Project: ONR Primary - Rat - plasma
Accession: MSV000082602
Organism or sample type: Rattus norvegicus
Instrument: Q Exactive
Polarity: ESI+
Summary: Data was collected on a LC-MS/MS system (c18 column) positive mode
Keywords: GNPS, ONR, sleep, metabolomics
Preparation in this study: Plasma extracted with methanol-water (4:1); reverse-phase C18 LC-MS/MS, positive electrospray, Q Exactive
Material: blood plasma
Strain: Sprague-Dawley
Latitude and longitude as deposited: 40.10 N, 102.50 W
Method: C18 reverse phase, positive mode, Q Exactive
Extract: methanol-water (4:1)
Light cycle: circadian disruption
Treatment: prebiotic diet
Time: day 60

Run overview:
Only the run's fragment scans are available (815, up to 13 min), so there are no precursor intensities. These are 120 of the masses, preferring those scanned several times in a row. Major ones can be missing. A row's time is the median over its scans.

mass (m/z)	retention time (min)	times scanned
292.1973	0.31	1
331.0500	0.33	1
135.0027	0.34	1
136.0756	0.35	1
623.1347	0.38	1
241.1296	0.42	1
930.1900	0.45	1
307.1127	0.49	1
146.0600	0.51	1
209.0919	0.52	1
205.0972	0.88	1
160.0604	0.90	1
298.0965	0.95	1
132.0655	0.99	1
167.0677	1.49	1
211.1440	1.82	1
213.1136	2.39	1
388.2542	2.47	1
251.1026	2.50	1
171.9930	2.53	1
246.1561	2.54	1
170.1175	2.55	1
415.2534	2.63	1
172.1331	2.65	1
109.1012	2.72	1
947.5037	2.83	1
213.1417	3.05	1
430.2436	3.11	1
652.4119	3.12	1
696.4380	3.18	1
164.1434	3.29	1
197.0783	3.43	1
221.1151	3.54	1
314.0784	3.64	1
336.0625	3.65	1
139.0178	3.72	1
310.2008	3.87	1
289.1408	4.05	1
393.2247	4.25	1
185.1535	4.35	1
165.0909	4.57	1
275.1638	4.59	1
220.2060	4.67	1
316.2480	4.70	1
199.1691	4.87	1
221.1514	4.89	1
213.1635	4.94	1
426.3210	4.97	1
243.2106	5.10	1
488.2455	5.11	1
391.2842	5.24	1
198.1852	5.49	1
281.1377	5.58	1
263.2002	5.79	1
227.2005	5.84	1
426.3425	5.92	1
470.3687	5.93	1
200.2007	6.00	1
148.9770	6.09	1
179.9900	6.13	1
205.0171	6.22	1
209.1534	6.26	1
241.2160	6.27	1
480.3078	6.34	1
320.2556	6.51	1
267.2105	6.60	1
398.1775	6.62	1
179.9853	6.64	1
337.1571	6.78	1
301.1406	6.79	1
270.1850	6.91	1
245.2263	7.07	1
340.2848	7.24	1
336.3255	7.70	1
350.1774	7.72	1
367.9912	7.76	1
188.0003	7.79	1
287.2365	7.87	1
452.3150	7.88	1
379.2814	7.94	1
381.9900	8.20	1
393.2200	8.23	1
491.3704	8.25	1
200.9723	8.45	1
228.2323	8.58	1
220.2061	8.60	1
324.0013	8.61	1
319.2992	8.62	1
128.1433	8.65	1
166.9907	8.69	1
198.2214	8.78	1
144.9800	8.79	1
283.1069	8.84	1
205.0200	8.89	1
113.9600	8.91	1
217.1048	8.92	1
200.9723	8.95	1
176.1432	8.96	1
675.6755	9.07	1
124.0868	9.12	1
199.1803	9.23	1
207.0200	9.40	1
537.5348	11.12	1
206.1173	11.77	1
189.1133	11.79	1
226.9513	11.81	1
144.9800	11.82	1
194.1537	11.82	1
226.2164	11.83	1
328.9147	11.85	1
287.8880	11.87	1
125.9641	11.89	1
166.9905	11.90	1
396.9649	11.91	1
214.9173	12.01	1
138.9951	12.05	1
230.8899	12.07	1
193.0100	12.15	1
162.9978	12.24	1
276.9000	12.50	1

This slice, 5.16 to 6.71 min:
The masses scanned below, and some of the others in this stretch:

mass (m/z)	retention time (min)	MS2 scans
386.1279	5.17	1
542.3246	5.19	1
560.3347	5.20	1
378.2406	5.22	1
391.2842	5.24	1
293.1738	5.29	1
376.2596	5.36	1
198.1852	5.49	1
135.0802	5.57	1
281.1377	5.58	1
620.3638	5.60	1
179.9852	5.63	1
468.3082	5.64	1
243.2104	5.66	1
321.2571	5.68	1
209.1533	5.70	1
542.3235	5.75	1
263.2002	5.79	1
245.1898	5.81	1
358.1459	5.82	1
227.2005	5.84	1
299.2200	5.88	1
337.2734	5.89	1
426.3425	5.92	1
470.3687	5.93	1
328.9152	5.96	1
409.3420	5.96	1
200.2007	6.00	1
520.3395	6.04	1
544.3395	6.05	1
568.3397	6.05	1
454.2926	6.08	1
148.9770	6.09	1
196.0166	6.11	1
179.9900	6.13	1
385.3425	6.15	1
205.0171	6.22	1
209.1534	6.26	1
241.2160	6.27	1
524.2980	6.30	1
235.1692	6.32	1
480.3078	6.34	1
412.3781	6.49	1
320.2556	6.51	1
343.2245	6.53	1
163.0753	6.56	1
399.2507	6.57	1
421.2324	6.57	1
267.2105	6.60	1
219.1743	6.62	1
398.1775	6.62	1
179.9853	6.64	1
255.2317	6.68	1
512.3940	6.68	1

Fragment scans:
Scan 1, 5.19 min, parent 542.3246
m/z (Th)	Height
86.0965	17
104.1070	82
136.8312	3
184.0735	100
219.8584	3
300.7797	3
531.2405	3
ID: LPC 20:5, C28H48NO7P, [M+H]+; lysophosphatidylcholine by its class-specific fragments. The chain is known only by its carbons and double bonds.
Peak formulas, by exact mass:
- 184.0735 C5H15NO4P+
- 104.1070 C5H14NO+
- 86.0965 C5H12N+

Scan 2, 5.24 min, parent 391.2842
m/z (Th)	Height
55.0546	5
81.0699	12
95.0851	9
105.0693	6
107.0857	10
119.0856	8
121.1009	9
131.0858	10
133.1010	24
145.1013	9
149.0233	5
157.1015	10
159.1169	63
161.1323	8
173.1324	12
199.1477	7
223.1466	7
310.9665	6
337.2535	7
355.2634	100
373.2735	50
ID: Composition C24H39O4+; not identified further. Likely class: Steroids and steroid derivatives.
Peak formulas, by exact mass:
- 373.2735 C24H37O3+ (H2O lost)
- 355.2634 C24H35O2+ (2 H2O lost)
- 337.2535 C24H33O+ (3 H2O lost)
- 199.1477 C15H19+
- 173.1324 C13H17+
- 161.1323 C12H17+
- 159.1169 C12H15+
- 157.1015 C12H13+
- 149.0233 C8H5O3+
- 145.1013 C11H13+
- 133.1010 C10H13+
- 131.0858 C10H11+
- 121.1009 C9H13+
- 119.0856 C9H11+
- 107.0857 C8H11+
- 105.0693 C8H9+
- 95.0851 C7H11+
- 81.0699 C6H9+
- 55.0546 C4H7+

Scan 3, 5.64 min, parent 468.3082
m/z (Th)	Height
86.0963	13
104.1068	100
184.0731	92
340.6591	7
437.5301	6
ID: Lipid: LPC 14:0 (C22H46NO7P, [M+H]+).
Peak formulas, by exact mass:
- 184.0731 C5H15NO4P+
- 104.1068 C5H14NO+
- 86.0963 C5H12N+

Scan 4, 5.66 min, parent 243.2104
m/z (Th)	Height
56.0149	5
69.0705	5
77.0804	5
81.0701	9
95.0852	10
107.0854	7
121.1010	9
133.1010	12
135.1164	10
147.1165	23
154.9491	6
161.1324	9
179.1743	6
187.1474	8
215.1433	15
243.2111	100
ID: Composition C18H27+; not identified further.
Peak formulas, by exact mass:
- 243.2111 C18H27+ (precursor)
- 187.1474 C14H19+ (C4H8 lost)
- 161.1324 C12H17+ (C6H10 lost)
- 147.1165 C11H15+ (C7H12 lost)
- 135.1164 C10H15+
- 133.1010 C10H13+
- 121.1010 C9H13+
- 107.0854 C8H11+
- 95.0852 C7H11+
- 81.0701 C6H9+
- 69.0705 C5H9+

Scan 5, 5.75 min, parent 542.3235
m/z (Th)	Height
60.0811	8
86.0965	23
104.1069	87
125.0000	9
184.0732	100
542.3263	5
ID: Level 3: LPC 20:5 | C28H48NO7P | [M+H]+.
Peak formulas, by exact mass:
- 542.3263 C28H49NO7P+ (precursor)
- 184.0732 C5H15NO4P+
- 125.0000 C2H6O4P+
- 104.1069 C5H14NO+
- 86.0965 C5H12N+
- 60.0811 C3H10N+

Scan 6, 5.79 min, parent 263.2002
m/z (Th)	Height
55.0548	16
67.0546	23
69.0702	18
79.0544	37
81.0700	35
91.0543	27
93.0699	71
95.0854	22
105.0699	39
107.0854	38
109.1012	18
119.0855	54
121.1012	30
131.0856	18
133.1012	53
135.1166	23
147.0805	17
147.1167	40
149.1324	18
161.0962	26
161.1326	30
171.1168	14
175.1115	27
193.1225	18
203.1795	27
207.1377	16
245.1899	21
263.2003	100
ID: Composition C17H27O2+; not identified further.
Peak formulas, by exact mass:
- 263.2003 C17H27O2+ (precursor)
- 245.1899 C17H25O+ (H2O lost)
- 207.1377 C13H19O2+ (C4H8 lost)
- 203.1795 C15H23+ (C2H4O2 lost)
- 193.1225 C12H17O2+ (C5H10 lost)
- 175.1115 C12H15O+ (C5H12O lost)
- 161.1326 C12H17+
- 161.0962 C11H13O+
- 149.1324 C11H17+
- 147.1167 C11H15+
- 147.0805 C10H11O+
- 135.1166 C10H15+
- 133.1012 C10H13+
- 131.0856 C10H11+
- 121.1012 C9H13+
- 119.0855 C9H11+
- 109.1012 C8H13+
- 107.0854 C8H11+
- 105.0699 C8H9+
- 95.0854 C7H11+
- 93.0699 C7H9+
- 91.0543 C7H7+
- 81.0700 C6H9+
- 79.0544 C6H7+
- 69.0702 C5H9+
- 67.0546 C5H7+
- 55.0548 C4H7+

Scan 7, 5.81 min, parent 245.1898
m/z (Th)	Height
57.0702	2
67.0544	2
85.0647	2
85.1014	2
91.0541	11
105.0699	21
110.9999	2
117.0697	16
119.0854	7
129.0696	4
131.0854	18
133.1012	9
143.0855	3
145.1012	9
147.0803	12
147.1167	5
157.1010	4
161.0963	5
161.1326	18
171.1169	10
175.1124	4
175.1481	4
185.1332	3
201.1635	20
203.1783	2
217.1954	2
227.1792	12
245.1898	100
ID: Composition C17H25O+; not identified further.
Peak formulas, by exact mass:
- 245.1898 C17H25O+ (precursor)
- 227.1792 C17H23+ (H2O lost)
- 217.1954 C16H25+ (CO lost)
- 201.1635 C15H21+ (C2H4O lost)
- 185.1332 C14H17+ (C3H8O lost)
- 175.1481 C13H19+ (C4H6O lost)
- 175.1124 C12H15O+ (C5H10 lost)
- 171.1169 C13H15+ (C4H10O lost)
- 161.1326 C12H17+ (C5H8O lost)
- 161.0963 C11H13O+ (C6H12 lost)
- 157.1010 C12H13+ (C5H12O lost)
- 147.1167 C11H15+ (C6H10O lost)
- 147.0803 C10H11O+ (C7H14 lost)
- 145.1012 C11H13+
- 143.0855 C11H11+
- 133.1012 C10H13+
- 131.0854 C10H11+
- 129.0696 C10H9+
- 119.0854 C9H11+
- 117.0697 C9H9+
- 105.0699 C8H9+
- 91.0541 C7H7+
- 85.1014 C6H13+
- 85.0647 C5H9O+
- 67.0544 C5H7+
- 57.0702 C4H9+

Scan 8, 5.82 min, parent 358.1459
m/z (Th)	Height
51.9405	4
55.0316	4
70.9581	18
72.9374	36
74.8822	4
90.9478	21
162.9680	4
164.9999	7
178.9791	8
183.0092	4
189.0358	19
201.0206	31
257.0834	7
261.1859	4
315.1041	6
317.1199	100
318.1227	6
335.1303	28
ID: Reads as iron adduct ion (FeC16H31N2OCl+).

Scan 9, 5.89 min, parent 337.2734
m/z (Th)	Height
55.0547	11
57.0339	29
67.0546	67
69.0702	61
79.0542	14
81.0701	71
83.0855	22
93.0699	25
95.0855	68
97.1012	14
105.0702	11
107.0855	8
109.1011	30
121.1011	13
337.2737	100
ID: Composition C21H37O3+; not identified further.
Peak formulas, by exact mass:
- 337.2737 C21H37O3+ (precursor)
- 121.1011 C9H13+
- 109.1011 C8H13+
- 107.0855 C8H11+
- 105.0702 C8H9+
- 97.1012 C7H13+
- 95.0855 C7H11+
- 93.0699 C7H9+
- 83.0855 C6H11+
- 81.0701 C6H9+
- 79.0542 C6H7+
- 69.0702 C5H9+
- 67.0546 C5H7+
- 57.0339 C3H5O+
- 55.0547 C4H7+

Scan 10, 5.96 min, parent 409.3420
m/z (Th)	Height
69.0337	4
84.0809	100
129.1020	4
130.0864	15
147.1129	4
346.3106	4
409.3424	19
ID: C24H45N2O3+; most likely C24H44N2O3 as [M+H]+. No structure assigned.
Peak formulas, by exact mass:
- 409.3424 C24H45N2O3+ (precursor)
- 346.3106 C23H40NO+ (CH5NO2 lost)
- 147.1129 C6H15N2O2+
- 130.0864 C6H12NO2+
- 84.0809 C5H10N+
- 69.0337 C4H5O+

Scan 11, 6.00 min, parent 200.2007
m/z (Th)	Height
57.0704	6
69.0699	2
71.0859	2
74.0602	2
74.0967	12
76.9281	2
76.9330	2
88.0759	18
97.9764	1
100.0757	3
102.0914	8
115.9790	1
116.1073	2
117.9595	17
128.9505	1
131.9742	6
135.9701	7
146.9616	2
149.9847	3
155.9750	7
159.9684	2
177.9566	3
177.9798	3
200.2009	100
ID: C12H26NO+; most likely C12H25NO as [M+H]+. No structure assigned. Likely class: Fatty Acyls.
Chance of each structure for C12H25NO [M+H]+:
- 0.09 N,N-diethyloctanamide, CCCCCCCC(=O)N(CC)CC
- 0.07 Dodecanamide, CCCCCCCCCCCC(N)=O
- 0.84 other
Peak formulas, by exact mass:
- 200.2009 C12H26NO+ (precursor)
- 116.1073 C6H14NO+ (C6H12 lost)
- 102.0914 C5H12NO+ (C7H14 lost)
- 100.0757 C5H10NO+
- 88.0759 C4H10NO+
- 74.0967 C4H12N+
- 74.0602 C3H8NO+
- 71.0859 C5H11+
- 69.0699 C5H9+
- 57.0704 C4H9+

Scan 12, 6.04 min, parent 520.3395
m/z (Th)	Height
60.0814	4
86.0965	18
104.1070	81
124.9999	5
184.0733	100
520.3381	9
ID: Lipid: LPC 18:2 (C26H50NO7P, [M+H]+). The chain is known only by its carbons and double bonds.
Peak formulas, by exact mass:
- 520.3381 C26H51NO7P+ (precursor)
- 184.0733 C5H15NO4P+
- 124.9999 C2H6O4P+
- 104.1070 C5H14NO+
- 86.0965 C5H12N+

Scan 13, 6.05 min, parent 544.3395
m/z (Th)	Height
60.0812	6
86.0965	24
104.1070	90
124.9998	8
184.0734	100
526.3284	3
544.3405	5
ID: Fragments are those of a lysophosphatidylcholine. Mass fits LPC 20:4, C28H50NO7P, as [M+H]+. The chain is known only by its carbons and double bonds.
Peak formulas, by exact mass:
- 544.3405 C28H51NO7P+ (precursor)
- 184.0734 C5H15NO4P+
- 124.9998 C2H6O4P+
- 104.1070 C5H14NO+
- 86.0965 C5H12N+
- 60.0812 C3H10N+

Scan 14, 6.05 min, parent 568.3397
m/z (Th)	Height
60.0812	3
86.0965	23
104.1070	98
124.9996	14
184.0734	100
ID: lysophosphatidylcholine; LPC 22:6; C30H50NO7P; [M+H]+.
Peak formulas, by exact mass:
- 184.0734 C5H15NO4P+
- 124.9996 C2H6O4P+
- 104.1070 C5H14NO+
- 86.0965 C5H12N+

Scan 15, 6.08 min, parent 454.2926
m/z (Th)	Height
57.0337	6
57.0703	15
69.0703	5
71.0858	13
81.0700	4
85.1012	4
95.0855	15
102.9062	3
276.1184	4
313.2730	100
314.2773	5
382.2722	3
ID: [M+H]+ of LPE 16:0, C21H44NO7P (rule-based lipid annotation).
Peak formulas, by exact mass:
- 313.2730 C19H37O3+
- 95.0855 C7H11+
- 81.0700 C6H9+
- 71.0858 C5H11+
- 69.0703 C5H9+
- 57.0703 C4H9+
- 57.0337 C3H5O+

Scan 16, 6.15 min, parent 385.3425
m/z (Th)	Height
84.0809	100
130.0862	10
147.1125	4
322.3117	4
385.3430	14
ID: C22H45N2O3+; most likely C22H44N2O3 as [M+H]+. No structure assigned. Likely class: Carboxylic acids and derivatives.
Chance of each structure for C22H44N2O3 [M+H]+:
- 0.18 2-amino-6-(hexadecanoylamino)hexanoic acid, CCCCCCCCCCCCCCCC(=O)NCCCCC(N)C(=O)O
- 0.12 Lys-C16:0, CCCCCCCCCCCCCCCC(=O)NC(CCCCN)C(=O)O
- 0.70 other
Peak formulas, by exact mass:
- 385.3430 C22H45N2O3+ (precursor)
- 130.0862 C6H12NO2+
- 84.0809 C5H10N+

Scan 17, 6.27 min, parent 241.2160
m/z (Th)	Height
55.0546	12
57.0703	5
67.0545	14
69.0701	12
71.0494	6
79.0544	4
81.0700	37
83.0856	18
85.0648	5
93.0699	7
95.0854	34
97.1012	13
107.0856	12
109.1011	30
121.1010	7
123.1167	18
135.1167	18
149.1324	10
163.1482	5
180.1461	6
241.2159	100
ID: Composition C15H29O2+; not identified further.
Peak formulas, by exact mass:
- 241.2159 C15H29O2+ (precursor)
- 163.1482 C12H19+
- 123.1167 C9H15+
- 121.1010 C9H13+
- 109.1011 C8H13+
- 107.0856 C8H11+
- 97.1012 C7H13+
- 95.0854 C7H11+
- 93.0699 C7H9+
- 85.0648 C5H9O+
- 83.0856 C6H11+
- 81.0700 C6H9+
- 79.0544 C6H7+
- 71.0494 C4H7O+
- 69.0701 C5H9+
- 67.0545 C5H7+
- 57.0703 C4H9+
- 55.0546 C4H7+

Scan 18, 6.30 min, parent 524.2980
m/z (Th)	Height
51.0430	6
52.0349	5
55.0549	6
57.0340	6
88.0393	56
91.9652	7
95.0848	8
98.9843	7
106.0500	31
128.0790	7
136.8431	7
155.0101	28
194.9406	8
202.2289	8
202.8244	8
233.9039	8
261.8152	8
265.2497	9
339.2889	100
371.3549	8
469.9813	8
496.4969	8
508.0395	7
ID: Likely the lipid LPS 18:1 (C24H46NO9P, [M+H]+).
Peak formulas, by exact mass:
- 339.2889 C21H39O3+
- 155.0101 C3H8O5P+
- 106.0500 C3H8NO3+
- 98.9843 H4O4P+
- 95.0848 C7H11+
- 88.0393 C3H6NO2+
- 57.0340 C3H5O+
- 55.0549 C4H7+

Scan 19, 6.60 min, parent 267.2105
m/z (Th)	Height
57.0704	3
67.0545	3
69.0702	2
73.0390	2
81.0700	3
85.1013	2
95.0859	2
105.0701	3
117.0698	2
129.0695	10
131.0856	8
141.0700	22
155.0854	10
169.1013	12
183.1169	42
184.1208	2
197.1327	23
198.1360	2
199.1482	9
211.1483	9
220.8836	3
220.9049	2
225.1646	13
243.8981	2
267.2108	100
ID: Composition C20H27+; not identified further.
Chance of each structure for C20H28O [M+H-H2O]+:
- 0.22 Dehydroabietal, CC(C)c1ccc2c(c1)CCC1C(C)(C=O)CCCC21C
- 0.78 other
Peak formulas, by exact mass:
- 267.2108 C20H27+ (precursor)
- 225.1646 C17H21+ (C3H6 lost)
- 211.1483 C16H19+ (C4H8 lost)
- 199.1482 C15H19+ (C5H8 lost)
- 197.1327 C15H17+ (C5H10 lost)
- 183.1169 C14H15+ (C6H12 lost)
- 169.1013 C13H13+ (C7H14 lost)
- 155.0854 C12H11+
- 141.0700 C11H9+
- 131.0856 C10H11+
- 129.0695 C10H9+
- 117.0698 C9H9+
- 105.0701 C8H9+
- 95.0859 C7H11+
- 85.1013 C6H13+
- 81.0700 C6H9+
- 69.0702 C5H9+
- 67.0545 C5H7+
- 57.0704 C4H9+

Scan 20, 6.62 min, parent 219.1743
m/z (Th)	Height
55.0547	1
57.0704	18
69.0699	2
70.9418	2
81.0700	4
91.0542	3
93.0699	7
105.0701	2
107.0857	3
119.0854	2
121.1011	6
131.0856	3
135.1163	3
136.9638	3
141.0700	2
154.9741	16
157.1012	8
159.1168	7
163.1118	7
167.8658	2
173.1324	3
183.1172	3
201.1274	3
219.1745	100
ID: Composition C15H23O+; not identified further.
Chance of each structure:
- 0.24 3,5-Di-tert-butyl-4-hydroxybenzyl alcohol, CC(C)(C)c1cc(CO)cc(C(C)(C)C)c1O as [M+H-H2O]+
- 0.03 3,5-Di-tert-butylbenzaldehyde, CC(C)(C)c1cc(C=O)cc(C(C)(C)C)c1 as [M+H]+
- 0.73 other
Peak formulas, by exact mass:
- 219.1745 C15H23O+ (precursor)
- 173.1324 C13H17+ (C2H6O lost)
- 163.1118 C11H15O+ (C4H8 lost)
- 159.1168 C12H15+ (C3H8O lost)
- 157.1012 C12H13+
- 135.1163 C10H15+ (C5H8O lost)
- 131.0856 C10H11+ (C5H12O lost)
- 121.1011 C9H13+ (C6H10O lost)
- 119.0854 C9H11+
- 107.0857 C8H11+
- 105.0701 C8H9+
- 93.0699 C7H9+
- 91.0542 C7H7+
- 81.0700 C6H9+
- 69.0699 C5H9+
- 57.0704 C4H9+
- 55.0547 C4H7+

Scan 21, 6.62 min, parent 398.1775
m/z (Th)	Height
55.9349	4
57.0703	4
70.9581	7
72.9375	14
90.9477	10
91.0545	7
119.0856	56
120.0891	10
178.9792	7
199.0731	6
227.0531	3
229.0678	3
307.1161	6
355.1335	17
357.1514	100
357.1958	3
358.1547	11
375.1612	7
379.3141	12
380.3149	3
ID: Reads as iron adduct ion (FeC16H38O5S+).

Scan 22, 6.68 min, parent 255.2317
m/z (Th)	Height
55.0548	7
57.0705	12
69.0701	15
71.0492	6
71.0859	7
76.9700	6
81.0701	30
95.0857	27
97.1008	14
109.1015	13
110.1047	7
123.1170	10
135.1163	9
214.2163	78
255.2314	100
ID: Composition C16H31O2+; not identified further.
Peak formulas, by exact mass:
- 255.2314 C16H31O2+ (precursor)
- 135.1163 C10H15+
- 123.1170 C9H15+
- 109.1015 C8H13+
- 97.1008 C7H13+
- 95.0857 C7H11+
- 81.0701 C6H9+
- 71.0859 C5H11+
- 71.0492 C4H7O+
- 69.0701 C5H9+
- 57.0705 C4H9+
- 55.0548 C4H7+

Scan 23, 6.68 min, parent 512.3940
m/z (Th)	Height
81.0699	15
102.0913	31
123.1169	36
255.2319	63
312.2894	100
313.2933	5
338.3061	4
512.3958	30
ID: Ion formula probably C29H54NO6+.
Peak formulas, by exact mass:
- 512.3958 C29H54NO6+ (precursor)
- 312.2894 C19H38NO2+
- 255.2319 C16H31O2+
- 123.1169 C9H15+
- 102.0913 C5H12NO+
- 81.0699 C6H9+

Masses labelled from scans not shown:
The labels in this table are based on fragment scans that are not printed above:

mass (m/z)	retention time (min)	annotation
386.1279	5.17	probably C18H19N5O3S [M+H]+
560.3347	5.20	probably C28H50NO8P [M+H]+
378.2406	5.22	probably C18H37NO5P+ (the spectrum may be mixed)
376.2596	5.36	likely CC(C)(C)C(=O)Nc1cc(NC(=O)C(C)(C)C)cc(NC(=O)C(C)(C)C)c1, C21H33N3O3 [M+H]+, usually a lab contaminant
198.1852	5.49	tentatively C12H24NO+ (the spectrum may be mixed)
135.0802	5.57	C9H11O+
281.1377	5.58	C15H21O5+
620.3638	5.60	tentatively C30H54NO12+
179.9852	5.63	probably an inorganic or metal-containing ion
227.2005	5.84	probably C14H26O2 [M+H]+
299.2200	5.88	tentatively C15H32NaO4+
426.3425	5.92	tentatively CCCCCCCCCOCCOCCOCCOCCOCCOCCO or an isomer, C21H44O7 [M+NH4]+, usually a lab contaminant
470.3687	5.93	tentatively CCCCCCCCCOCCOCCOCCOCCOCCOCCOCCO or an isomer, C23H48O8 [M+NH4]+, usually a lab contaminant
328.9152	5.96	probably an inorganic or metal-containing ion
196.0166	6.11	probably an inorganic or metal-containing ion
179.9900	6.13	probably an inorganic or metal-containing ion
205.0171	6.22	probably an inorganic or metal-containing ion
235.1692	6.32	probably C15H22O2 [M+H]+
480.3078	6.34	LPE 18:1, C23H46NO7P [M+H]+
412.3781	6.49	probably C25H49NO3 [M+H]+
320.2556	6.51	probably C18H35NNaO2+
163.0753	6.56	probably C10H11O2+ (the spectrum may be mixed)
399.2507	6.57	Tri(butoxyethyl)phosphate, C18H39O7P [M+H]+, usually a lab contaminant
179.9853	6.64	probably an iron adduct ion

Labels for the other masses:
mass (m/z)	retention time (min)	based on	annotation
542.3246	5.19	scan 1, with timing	LPC 20:5, C28H48NO7P [M+H]+, though it may just be [M+H-H2O]+ of the molecule that gives 560.3347 (C28H50NO8P)
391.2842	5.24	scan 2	C24H39O4+
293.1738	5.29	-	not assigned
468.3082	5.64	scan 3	LPC 14:0, C22H46NO7P [M+H]+
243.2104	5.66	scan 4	C18H27+
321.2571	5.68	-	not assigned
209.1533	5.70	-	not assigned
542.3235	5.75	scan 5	LPC 20:5, C28H48NO7P [M+H]+
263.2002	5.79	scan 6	C17H27O2+
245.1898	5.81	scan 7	C17H25O+
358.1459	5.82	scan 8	probably an iron adduct ion
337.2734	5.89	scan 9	C21H37O3+
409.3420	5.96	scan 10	probably C24H44N2O3 [M+H]+
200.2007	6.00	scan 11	probably C12H25NO [M+H]+
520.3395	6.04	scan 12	LPC 18:2, C26H50NO7P [M+H]+
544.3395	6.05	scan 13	LPC 20:4, C28H50NO7P [M+H]+
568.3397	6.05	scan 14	LPC 22:6, C30H50NO7P [M+H]+
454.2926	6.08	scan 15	LPE 16:0, C21H44NO7P [M+H]+
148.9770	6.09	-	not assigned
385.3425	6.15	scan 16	probably C22H44N2O3 [M+H]+
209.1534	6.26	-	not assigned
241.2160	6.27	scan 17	C15H29O2+
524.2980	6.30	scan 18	likely LPS 18:1, C24H46NO9P [M+H]+
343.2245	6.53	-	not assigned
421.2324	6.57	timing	probably [M+Na]+ of the molecule that gives 399.2507 (Tri(butoxyethyl)phosphate), usually a lab contaminant
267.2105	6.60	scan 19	C20H27+
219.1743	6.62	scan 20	C15H23O+
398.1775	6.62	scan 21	probably an iron adduct ion
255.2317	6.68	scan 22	C16H31O2+
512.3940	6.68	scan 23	tentatively C29H54NO6+

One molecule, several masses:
- At 6.57 min, 2 masses probably come from one molecule, Tri(butoxyethyl)phosphate (C18H39O7P), usually a lab contaminant: 399.2507 [M+H]+ and 421.2324 [M+Na]+.